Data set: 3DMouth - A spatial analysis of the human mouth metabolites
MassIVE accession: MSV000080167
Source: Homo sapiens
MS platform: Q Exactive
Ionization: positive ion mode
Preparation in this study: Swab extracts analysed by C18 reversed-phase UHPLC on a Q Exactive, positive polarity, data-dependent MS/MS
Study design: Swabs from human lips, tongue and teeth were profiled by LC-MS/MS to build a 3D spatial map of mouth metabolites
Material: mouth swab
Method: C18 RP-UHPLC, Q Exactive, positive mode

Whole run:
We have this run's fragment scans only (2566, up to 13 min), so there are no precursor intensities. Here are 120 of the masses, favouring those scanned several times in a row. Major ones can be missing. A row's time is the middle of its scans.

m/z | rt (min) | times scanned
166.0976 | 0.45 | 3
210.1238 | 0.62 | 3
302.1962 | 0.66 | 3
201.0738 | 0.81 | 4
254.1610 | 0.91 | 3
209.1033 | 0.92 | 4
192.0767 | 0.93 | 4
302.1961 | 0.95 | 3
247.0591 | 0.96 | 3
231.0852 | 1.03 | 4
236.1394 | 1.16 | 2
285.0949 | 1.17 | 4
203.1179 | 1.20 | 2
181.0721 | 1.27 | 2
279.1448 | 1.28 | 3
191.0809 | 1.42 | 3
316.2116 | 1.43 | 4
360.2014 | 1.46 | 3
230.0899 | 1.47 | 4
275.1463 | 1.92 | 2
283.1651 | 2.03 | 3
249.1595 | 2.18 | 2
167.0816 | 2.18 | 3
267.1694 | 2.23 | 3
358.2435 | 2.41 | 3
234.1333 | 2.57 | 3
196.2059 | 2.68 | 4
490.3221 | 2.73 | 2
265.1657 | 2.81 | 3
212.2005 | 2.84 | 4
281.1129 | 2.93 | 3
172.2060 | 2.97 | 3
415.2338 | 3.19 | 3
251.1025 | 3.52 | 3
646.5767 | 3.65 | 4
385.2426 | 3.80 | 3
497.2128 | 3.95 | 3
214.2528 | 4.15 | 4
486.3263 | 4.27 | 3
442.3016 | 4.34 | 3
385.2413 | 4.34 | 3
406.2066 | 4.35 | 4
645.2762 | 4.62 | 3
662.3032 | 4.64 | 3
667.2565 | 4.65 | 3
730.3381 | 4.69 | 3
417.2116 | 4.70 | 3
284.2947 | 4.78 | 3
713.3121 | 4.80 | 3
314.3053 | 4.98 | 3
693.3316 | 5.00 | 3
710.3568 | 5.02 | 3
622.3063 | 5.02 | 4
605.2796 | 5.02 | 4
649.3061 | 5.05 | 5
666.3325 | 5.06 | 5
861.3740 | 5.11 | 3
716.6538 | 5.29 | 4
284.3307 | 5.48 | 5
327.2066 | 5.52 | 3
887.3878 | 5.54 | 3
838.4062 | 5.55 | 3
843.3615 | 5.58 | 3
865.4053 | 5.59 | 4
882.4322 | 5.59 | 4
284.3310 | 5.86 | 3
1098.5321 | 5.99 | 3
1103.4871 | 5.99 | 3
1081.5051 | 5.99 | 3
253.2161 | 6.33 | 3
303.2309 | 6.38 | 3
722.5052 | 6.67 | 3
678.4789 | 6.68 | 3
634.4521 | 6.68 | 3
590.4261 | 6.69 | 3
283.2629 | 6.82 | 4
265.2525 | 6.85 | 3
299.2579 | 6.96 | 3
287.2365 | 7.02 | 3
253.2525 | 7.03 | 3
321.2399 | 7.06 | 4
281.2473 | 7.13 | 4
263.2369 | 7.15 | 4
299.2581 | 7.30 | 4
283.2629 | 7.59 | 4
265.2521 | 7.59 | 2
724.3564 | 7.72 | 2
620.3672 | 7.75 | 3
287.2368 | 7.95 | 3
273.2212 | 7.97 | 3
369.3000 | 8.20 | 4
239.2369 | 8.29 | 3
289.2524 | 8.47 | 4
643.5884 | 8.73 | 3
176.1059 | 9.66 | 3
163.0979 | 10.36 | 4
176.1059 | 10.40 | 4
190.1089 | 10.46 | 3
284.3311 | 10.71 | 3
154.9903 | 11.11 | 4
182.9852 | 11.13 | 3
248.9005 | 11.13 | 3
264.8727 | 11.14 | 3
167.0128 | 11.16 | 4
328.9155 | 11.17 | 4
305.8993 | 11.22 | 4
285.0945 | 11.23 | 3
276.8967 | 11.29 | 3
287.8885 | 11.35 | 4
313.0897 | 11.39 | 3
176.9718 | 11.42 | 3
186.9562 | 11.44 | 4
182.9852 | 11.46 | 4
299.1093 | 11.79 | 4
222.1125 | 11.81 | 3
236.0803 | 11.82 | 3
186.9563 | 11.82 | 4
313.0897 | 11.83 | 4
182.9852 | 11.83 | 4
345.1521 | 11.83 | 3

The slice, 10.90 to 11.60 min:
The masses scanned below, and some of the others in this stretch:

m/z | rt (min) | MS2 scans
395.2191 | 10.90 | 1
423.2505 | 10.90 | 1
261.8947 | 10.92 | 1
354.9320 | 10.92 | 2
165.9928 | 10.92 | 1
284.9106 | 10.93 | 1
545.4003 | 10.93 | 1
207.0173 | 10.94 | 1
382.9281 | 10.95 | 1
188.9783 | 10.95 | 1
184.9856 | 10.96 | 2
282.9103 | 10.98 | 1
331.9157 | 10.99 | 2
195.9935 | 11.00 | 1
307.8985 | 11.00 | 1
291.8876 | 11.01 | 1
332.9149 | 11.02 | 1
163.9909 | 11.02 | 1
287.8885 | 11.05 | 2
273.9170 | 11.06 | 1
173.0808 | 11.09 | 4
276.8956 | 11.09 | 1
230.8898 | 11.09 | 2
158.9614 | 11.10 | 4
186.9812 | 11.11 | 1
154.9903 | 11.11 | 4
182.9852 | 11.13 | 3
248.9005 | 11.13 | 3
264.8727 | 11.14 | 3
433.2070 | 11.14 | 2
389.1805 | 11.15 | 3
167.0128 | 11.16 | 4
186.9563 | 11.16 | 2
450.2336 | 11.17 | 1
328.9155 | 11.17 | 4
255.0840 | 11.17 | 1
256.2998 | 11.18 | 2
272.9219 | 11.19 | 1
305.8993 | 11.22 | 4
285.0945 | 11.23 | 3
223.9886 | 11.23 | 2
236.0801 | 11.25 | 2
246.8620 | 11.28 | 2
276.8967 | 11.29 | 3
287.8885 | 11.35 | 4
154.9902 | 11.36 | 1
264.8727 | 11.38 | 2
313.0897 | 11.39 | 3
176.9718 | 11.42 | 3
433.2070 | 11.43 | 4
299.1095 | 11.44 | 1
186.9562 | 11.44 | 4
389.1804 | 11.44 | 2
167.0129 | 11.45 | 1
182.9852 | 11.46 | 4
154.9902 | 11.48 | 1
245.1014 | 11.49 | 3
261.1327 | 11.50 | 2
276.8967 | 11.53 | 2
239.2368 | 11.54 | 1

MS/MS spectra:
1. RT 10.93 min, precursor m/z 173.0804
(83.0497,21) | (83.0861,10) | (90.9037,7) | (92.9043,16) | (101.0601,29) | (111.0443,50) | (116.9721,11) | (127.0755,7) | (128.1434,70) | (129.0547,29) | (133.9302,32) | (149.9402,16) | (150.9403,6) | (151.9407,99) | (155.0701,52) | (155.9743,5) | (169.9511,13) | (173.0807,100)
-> Ion formula C8H13O4+; adduct and structure open. This scan alone may not settle the call.

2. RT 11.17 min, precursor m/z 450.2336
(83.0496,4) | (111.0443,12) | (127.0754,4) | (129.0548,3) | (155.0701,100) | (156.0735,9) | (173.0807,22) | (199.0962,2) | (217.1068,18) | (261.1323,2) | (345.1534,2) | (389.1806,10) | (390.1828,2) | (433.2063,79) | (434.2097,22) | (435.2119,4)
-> [M+NH4]+ of C20H32O10, probably 1,4,7,14,17,20-hexaoxacyclohexacosane-8,13,21,26-tetrone, O=C1CCCCC(=O)OCCOCCOC(=O)CCCCC(=O)OCCOCCO1. Estimated probability 0.74. Class: Carboxylic acids and derivatives.
Fragment ions:
  433.2063 C20H33O10+ (NH3 lost)
  389.1806 C18H29O9+ (C2H7NO lost)
  217.1068 C10H17O5+
  173.0807 C8H13O4+
  111.0443 C6H7O2+
  83.0496 C5H7O+
Ranked candidates for C20H32O10 [M+NH4]+:
  1,4,7,14,17,20-hexaoxacyclohexacosane-8,13,21,26-tetrone, O=C1CCCCC(=O)OCCOCCOC(=O)CCCCC(=O)OCCOCCO1: 74%
  other: 26%

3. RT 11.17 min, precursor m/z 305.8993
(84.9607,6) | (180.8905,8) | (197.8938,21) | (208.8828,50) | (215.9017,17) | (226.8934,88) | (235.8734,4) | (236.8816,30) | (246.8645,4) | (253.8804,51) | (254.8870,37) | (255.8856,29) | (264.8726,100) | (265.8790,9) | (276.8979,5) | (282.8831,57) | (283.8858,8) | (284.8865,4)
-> Likely inorganic or metal-containing ion. Estimated probability 0.80.

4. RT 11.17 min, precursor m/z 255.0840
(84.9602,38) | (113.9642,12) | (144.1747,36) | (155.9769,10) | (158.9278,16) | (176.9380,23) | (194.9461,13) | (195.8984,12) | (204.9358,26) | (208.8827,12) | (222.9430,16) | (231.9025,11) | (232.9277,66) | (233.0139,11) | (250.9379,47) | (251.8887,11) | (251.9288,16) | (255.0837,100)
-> Likely inorganic or metal-containing ion. Estimated probability 0.80.

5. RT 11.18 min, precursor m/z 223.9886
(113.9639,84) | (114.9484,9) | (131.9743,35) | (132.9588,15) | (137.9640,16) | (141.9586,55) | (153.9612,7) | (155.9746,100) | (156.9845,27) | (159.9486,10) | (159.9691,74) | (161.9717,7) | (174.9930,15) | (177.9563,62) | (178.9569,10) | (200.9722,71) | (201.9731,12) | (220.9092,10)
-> Likely inorganic or metal-containing ion. Estimated probability 0.80.

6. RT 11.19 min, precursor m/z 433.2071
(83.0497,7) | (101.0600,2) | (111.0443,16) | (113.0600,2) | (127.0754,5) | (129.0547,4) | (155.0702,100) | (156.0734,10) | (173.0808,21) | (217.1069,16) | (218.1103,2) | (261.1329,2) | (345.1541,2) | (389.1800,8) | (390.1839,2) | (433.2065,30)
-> Tentatively 1,4,7,14,17,20-hexaoxacyclohexacosane-8,13,21,26-tetrone, O=C1CCCCC(=O)OCCOCCOC(=O)CCCCC(=O)OCCOCCO1 (C20H32O10, [M+H]+). Estimated probability 0.67. Class: Carboxylic acids and derivatives.
Fragment ions:
  433.2065 C20H33O10+ (precursor)
  389.1800 C18H29O9+ (C2H4O lost)
  217.1069 C10H17O5+
  173.0808 C8H13O4+
  129.0547 C6H9O3+
  127.0754 C7H11O2+
  111.0443 C6H7O2+
  83.0497 C5H7O+
Ranked candidates for C20H32O10 [M+H]+:
  1,4,7,14,17,20-hexaoxacyclohexacosane-8,13,21,26-tetrone, O=C1CCCCC(=O)OCCOCCOC(=O)CCCCC(=O)OCCOCCO1: 67%
  other: 33%

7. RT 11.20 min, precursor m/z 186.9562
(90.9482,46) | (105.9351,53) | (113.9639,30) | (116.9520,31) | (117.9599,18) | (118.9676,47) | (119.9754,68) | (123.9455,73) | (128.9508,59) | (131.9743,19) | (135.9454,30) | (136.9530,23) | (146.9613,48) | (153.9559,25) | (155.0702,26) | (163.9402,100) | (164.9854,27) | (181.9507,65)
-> Likely inorganic or metal-containing ion. Estimated probability 0.80.

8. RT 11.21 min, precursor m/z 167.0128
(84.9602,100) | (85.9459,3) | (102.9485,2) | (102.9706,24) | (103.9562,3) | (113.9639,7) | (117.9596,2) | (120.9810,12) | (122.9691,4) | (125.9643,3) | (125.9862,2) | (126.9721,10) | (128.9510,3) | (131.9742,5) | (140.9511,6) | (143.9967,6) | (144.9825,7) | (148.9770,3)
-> Likely inorganic or metal-containing ion. Estimated probability 0.80.

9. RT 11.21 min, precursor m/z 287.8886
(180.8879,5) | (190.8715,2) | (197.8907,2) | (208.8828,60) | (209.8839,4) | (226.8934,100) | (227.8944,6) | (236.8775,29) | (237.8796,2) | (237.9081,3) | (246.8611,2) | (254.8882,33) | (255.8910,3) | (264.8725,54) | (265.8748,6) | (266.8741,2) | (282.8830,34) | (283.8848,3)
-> Likely inorganic or metal-containing ion. Estimated probability 0.80.

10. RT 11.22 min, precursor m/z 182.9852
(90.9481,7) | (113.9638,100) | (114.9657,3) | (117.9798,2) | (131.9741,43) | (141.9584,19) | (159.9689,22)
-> Likely inorganic or metal-containing ion. Estimated probability 0.80.

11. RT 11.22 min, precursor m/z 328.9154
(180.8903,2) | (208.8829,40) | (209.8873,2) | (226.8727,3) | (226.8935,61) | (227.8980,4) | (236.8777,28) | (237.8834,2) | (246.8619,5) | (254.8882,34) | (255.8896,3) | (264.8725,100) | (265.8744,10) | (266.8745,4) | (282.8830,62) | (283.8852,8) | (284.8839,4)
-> Likely inorganic or metal-containing ion. Estimated probability 0.80.

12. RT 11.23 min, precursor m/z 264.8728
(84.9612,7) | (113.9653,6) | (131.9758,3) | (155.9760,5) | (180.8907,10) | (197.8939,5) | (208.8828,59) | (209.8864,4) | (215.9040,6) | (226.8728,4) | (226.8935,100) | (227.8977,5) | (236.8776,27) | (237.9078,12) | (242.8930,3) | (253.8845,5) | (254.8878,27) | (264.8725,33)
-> Likely inorganic or metal-containing ion. Estimated probability 0.80.

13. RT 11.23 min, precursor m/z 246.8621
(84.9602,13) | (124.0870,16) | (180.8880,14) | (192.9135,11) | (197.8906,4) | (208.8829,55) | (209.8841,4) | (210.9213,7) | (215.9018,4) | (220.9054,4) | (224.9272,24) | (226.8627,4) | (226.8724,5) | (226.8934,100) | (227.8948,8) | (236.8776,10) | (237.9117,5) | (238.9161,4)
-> Likely inorganic or metal-containing ion. Estimated probability 0.80.

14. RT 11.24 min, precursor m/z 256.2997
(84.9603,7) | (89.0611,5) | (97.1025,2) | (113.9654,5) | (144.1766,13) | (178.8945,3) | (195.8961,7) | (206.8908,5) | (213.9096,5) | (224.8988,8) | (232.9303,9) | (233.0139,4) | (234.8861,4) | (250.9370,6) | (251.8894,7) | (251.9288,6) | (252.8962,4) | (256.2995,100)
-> Ion formula probably C17H38N+.

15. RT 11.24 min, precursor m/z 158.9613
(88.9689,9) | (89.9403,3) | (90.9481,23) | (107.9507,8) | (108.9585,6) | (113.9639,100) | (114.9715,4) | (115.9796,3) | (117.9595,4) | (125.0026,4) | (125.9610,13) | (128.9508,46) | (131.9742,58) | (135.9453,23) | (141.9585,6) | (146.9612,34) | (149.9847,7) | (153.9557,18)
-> Likely salt cluster ion. Estimated probability 0.80.

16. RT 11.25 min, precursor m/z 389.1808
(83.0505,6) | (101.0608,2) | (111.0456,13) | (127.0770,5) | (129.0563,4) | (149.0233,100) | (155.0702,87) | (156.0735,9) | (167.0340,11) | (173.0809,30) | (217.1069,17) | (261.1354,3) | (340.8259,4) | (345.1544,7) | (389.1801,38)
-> Tentatively 1,4,7,14,17-pentaoxacyclotricosane-8,13,18,23-tetrone, O=C1CCCCC(=O)OCCOC(=O)CCCCC(=O)OCCOCCO1 (C18H28O9, [M+H]+). Estimated probability 0.65.
Fragment ions:
  389.1801 C18H29O9+ (precursor)
  345.1544 C16H25O8+ (C2H4O lost)
  217.1069 C10H17O5+
  173.0809 C8H13O4+
  167.0340 C8H7O4+
  149.0233 C8H5O3+
Ranked candidates for C18H28O9 [M+H]+:
  1,4,7,14,17-pentaoxacyclotricosane-8,13,18,23-tetrone, O=C1CCCCC(=O)OCCOC(=O)CCCCC(=O)OCCOCCO1: 65%
  other: 35%

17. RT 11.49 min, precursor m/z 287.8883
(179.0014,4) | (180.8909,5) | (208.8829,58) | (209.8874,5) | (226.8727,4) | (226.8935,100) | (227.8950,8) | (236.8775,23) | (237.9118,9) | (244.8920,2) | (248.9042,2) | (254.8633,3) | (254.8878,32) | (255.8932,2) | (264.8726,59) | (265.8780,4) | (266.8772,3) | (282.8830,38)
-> Likely inorganic or metal-containing ion. Estimated probability 0.80.

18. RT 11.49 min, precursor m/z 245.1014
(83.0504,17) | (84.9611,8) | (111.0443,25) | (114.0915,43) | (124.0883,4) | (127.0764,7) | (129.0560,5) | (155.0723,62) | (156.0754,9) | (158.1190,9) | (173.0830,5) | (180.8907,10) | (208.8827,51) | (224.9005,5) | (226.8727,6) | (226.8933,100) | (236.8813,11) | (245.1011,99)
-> By mass alone: 127.0764 C7H11O2+, 111.0443 C6H7O2+.

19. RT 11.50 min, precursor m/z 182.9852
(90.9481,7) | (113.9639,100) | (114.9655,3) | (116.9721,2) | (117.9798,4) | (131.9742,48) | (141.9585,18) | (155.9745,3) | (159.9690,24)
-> Likely inorganic or metal-containing ion. Estimated probability 0.80.

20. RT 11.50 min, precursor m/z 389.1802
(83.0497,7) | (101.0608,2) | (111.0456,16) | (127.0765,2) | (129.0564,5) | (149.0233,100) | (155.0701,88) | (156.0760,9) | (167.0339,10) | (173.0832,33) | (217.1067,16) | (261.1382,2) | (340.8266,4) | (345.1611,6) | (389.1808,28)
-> Tentatively 1,4,7,14,17-pentaoxacyclotricosane-8,13,18,23-tetrone, O=C1CCCCC(=O)OCCOC(=O)CCCCC(=O)OCCOCCO1 (C18H28O9, [M+H]+). Estimated probability 0.65.
Fragment ions:
  389.1808 C18H29O9+ (precursor)
  217.1067 C10H17O5+
  167.0339 C8H7O4+
  149.0233 C8H5O3+
  83.0497 C5H7O+
Ranked candidates for C18H28O9 [M+H]+:
  1,4,7,14,17-pentaoxacyclotricosane-8,13,18,23-tetrone, O=C1CCCCC(=O)OCCOC(=O)CCCCC(=O)OCCOCCO1: 65%
  other: 35%

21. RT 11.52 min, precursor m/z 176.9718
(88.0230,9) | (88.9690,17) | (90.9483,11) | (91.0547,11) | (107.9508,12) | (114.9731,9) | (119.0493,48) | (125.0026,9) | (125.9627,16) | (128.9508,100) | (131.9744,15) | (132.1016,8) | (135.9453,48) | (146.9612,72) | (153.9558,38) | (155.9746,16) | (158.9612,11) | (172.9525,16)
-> Likely inorganic or metal-containing ion. Estimated probability 0.80.

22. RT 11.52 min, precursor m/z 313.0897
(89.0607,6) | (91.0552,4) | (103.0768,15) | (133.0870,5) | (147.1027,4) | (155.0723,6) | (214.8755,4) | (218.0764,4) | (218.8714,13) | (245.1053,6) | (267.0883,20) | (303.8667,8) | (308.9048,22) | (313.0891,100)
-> By mass alone: 147.1027 C7H15O3+, 133.0870 C6H13O3+, 91.0552 C7H7+, 89.0607 C4H9O2+.

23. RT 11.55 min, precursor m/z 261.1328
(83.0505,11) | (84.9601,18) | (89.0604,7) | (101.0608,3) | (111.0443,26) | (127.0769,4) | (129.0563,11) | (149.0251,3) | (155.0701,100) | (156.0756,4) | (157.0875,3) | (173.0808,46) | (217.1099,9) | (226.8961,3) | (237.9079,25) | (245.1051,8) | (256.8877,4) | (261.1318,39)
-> Likely magnesium adduct ion: MgC12H19N3O2+. Estimated probability 0.65.

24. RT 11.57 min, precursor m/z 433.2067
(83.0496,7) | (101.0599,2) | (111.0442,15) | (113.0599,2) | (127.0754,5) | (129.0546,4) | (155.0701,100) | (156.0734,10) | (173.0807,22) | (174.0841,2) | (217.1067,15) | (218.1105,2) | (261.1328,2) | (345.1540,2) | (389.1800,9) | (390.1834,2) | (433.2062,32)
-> Tentatively 1,4,7,14,17,20-hexaoxacyclohexacosane-8,13,21,26-tetrone, O=C1CCCCC(=O)OCCOCCOC(=O)CCCCC(=O)OCCOCCO1 (C20H32O10, [M+H]+). Estimated probability 0.67. Class: Carboxylic acids and derivatives.
Fragment ions:
  433.2062 C20H33O10+ (precursor)
  389.1800 C18H29O9+ (C2H4O lost)
  217.1067 C10H17O5+
  173.0807 C8H13O4+
  129.0546 C6H9O3+
  127.0754 C7H11O2+
  111.0442 C6H7O2+
  83.0496 C5H7O+
Ranked candidates for C20H32O10 [M+H]+:
  1,4,7,14,17,20-hexaoxacyclohexacosane-8,13,21,26-tetrone, O=C1CCCCC(=O)OCCOCCOC(=O)CCCCC(=O)OCCOCCO1: 67%
  other: 33%

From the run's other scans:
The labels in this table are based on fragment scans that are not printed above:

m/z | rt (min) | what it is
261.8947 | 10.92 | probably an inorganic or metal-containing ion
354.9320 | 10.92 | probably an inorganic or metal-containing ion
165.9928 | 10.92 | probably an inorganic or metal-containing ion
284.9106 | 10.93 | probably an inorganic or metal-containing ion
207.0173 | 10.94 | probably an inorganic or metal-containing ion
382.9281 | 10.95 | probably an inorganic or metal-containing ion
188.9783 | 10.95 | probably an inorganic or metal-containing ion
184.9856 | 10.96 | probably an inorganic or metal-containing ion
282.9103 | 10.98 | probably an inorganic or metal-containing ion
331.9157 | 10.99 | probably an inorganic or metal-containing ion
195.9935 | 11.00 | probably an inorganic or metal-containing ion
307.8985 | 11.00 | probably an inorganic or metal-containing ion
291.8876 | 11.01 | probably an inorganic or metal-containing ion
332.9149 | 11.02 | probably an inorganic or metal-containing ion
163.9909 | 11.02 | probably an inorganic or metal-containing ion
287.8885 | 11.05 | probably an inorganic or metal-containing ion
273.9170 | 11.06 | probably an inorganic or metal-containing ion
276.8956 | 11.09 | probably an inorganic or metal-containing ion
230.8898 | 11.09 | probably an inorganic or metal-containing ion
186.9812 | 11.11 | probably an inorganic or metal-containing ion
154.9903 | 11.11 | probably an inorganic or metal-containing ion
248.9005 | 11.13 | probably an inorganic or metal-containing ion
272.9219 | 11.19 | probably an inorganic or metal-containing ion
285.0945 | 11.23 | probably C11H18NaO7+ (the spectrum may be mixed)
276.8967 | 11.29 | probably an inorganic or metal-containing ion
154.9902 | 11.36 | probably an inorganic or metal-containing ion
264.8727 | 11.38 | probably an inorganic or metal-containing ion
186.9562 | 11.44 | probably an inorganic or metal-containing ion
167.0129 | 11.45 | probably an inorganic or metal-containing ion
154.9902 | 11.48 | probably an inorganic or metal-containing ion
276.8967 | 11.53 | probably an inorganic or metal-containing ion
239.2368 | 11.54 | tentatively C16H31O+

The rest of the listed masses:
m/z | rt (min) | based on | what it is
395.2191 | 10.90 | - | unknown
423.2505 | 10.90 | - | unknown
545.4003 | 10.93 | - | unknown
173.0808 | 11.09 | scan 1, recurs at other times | probably C8H13O4+ (perhaps background, or a peak's tail)
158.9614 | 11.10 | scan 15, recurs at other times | probably a salt cluster ion (perhaps background, or a peak's tail)
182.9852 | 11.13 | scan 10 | probably an inorganic or metal-containing ion
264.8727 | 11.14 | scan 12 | probably an inorganic or metal-containing ion
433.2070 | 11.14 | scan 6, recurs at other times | tentatively 1,4,7,14,17,20-hexaoxacyclohexacosane-8,13,21,26-tetrone, C20H32O10 [M+H]+, usually a lab contaminant (perhaps background, or a peak's tail)
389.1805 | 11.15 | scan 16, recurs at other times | tentatively 1,4,7,14,17-pentaoxacyclotricosane-8,13,18,23-tetrone, C18H28O9 [M+H]+, usually a lab contaminant (perhaps background, or a peak's tail)
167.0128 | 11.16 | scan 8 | probably an inorganic or metal-containing ion
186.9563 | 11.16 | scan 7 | probably an inorganic or metal-containing ion
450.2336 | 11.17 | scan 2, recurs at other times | likely 1,4,7,14,17,20-hexaoxacyclohexacosane-8,13,21,26-tetrone, C20H32O10 [M+NH4]+, usually a lab contaminant (perhaps background, or a peak's tail)
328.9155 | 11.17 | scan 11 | probably an inorganic or metal-containing ion
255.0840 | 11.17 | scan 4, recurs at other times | probably an inorganic or metal-containing ion (perhaps background, or a peak's tail)
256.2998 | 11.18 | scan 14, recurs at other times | tentatively C17H38N+ (perhaps background, or a peak's tail)
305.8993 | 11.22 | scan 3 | probably an inorganic or metal-containing ion
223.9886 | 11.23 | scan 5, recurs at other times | probably an inorganic or metal-containing ion (perhaps background, or a peak's tail)
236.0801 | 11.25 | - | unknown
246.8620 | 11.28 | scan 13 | probably an inorganic or metal-containing ion
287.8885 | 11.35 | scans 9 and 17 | probably an inorganic or metal-containing ion
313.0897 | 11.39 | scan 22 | unknown
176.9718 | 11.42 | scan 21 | probably an inorganic or metal-containing ion
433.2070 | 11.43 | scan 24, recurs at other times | tentatively 1,4,7,14,17,20-hexaoxacyclohexacosane-8,13,21,26-tetrone, C20H32O10 [M+H]+, usually a lab contaminant (perhaps background, or a peak's tail)
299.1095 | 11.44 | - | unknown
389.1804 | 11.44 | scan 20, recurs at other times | tentatively 1,4,7,14,17-pentaoxacyclotricosane-8,13,18,23-tetrone, C18H28O9 [M+H]+, usually a lab contaminant (perhaps background, or a peak's tail)
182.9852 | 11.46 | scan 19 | probably an inorganic or metal-containing ion
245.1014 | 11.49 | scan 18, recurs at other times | unknown (perhaps background, or a peak's tail)
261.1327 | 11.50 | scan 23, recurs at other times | probably a magnesium adduct ion (perhaps background, or a peak's tail)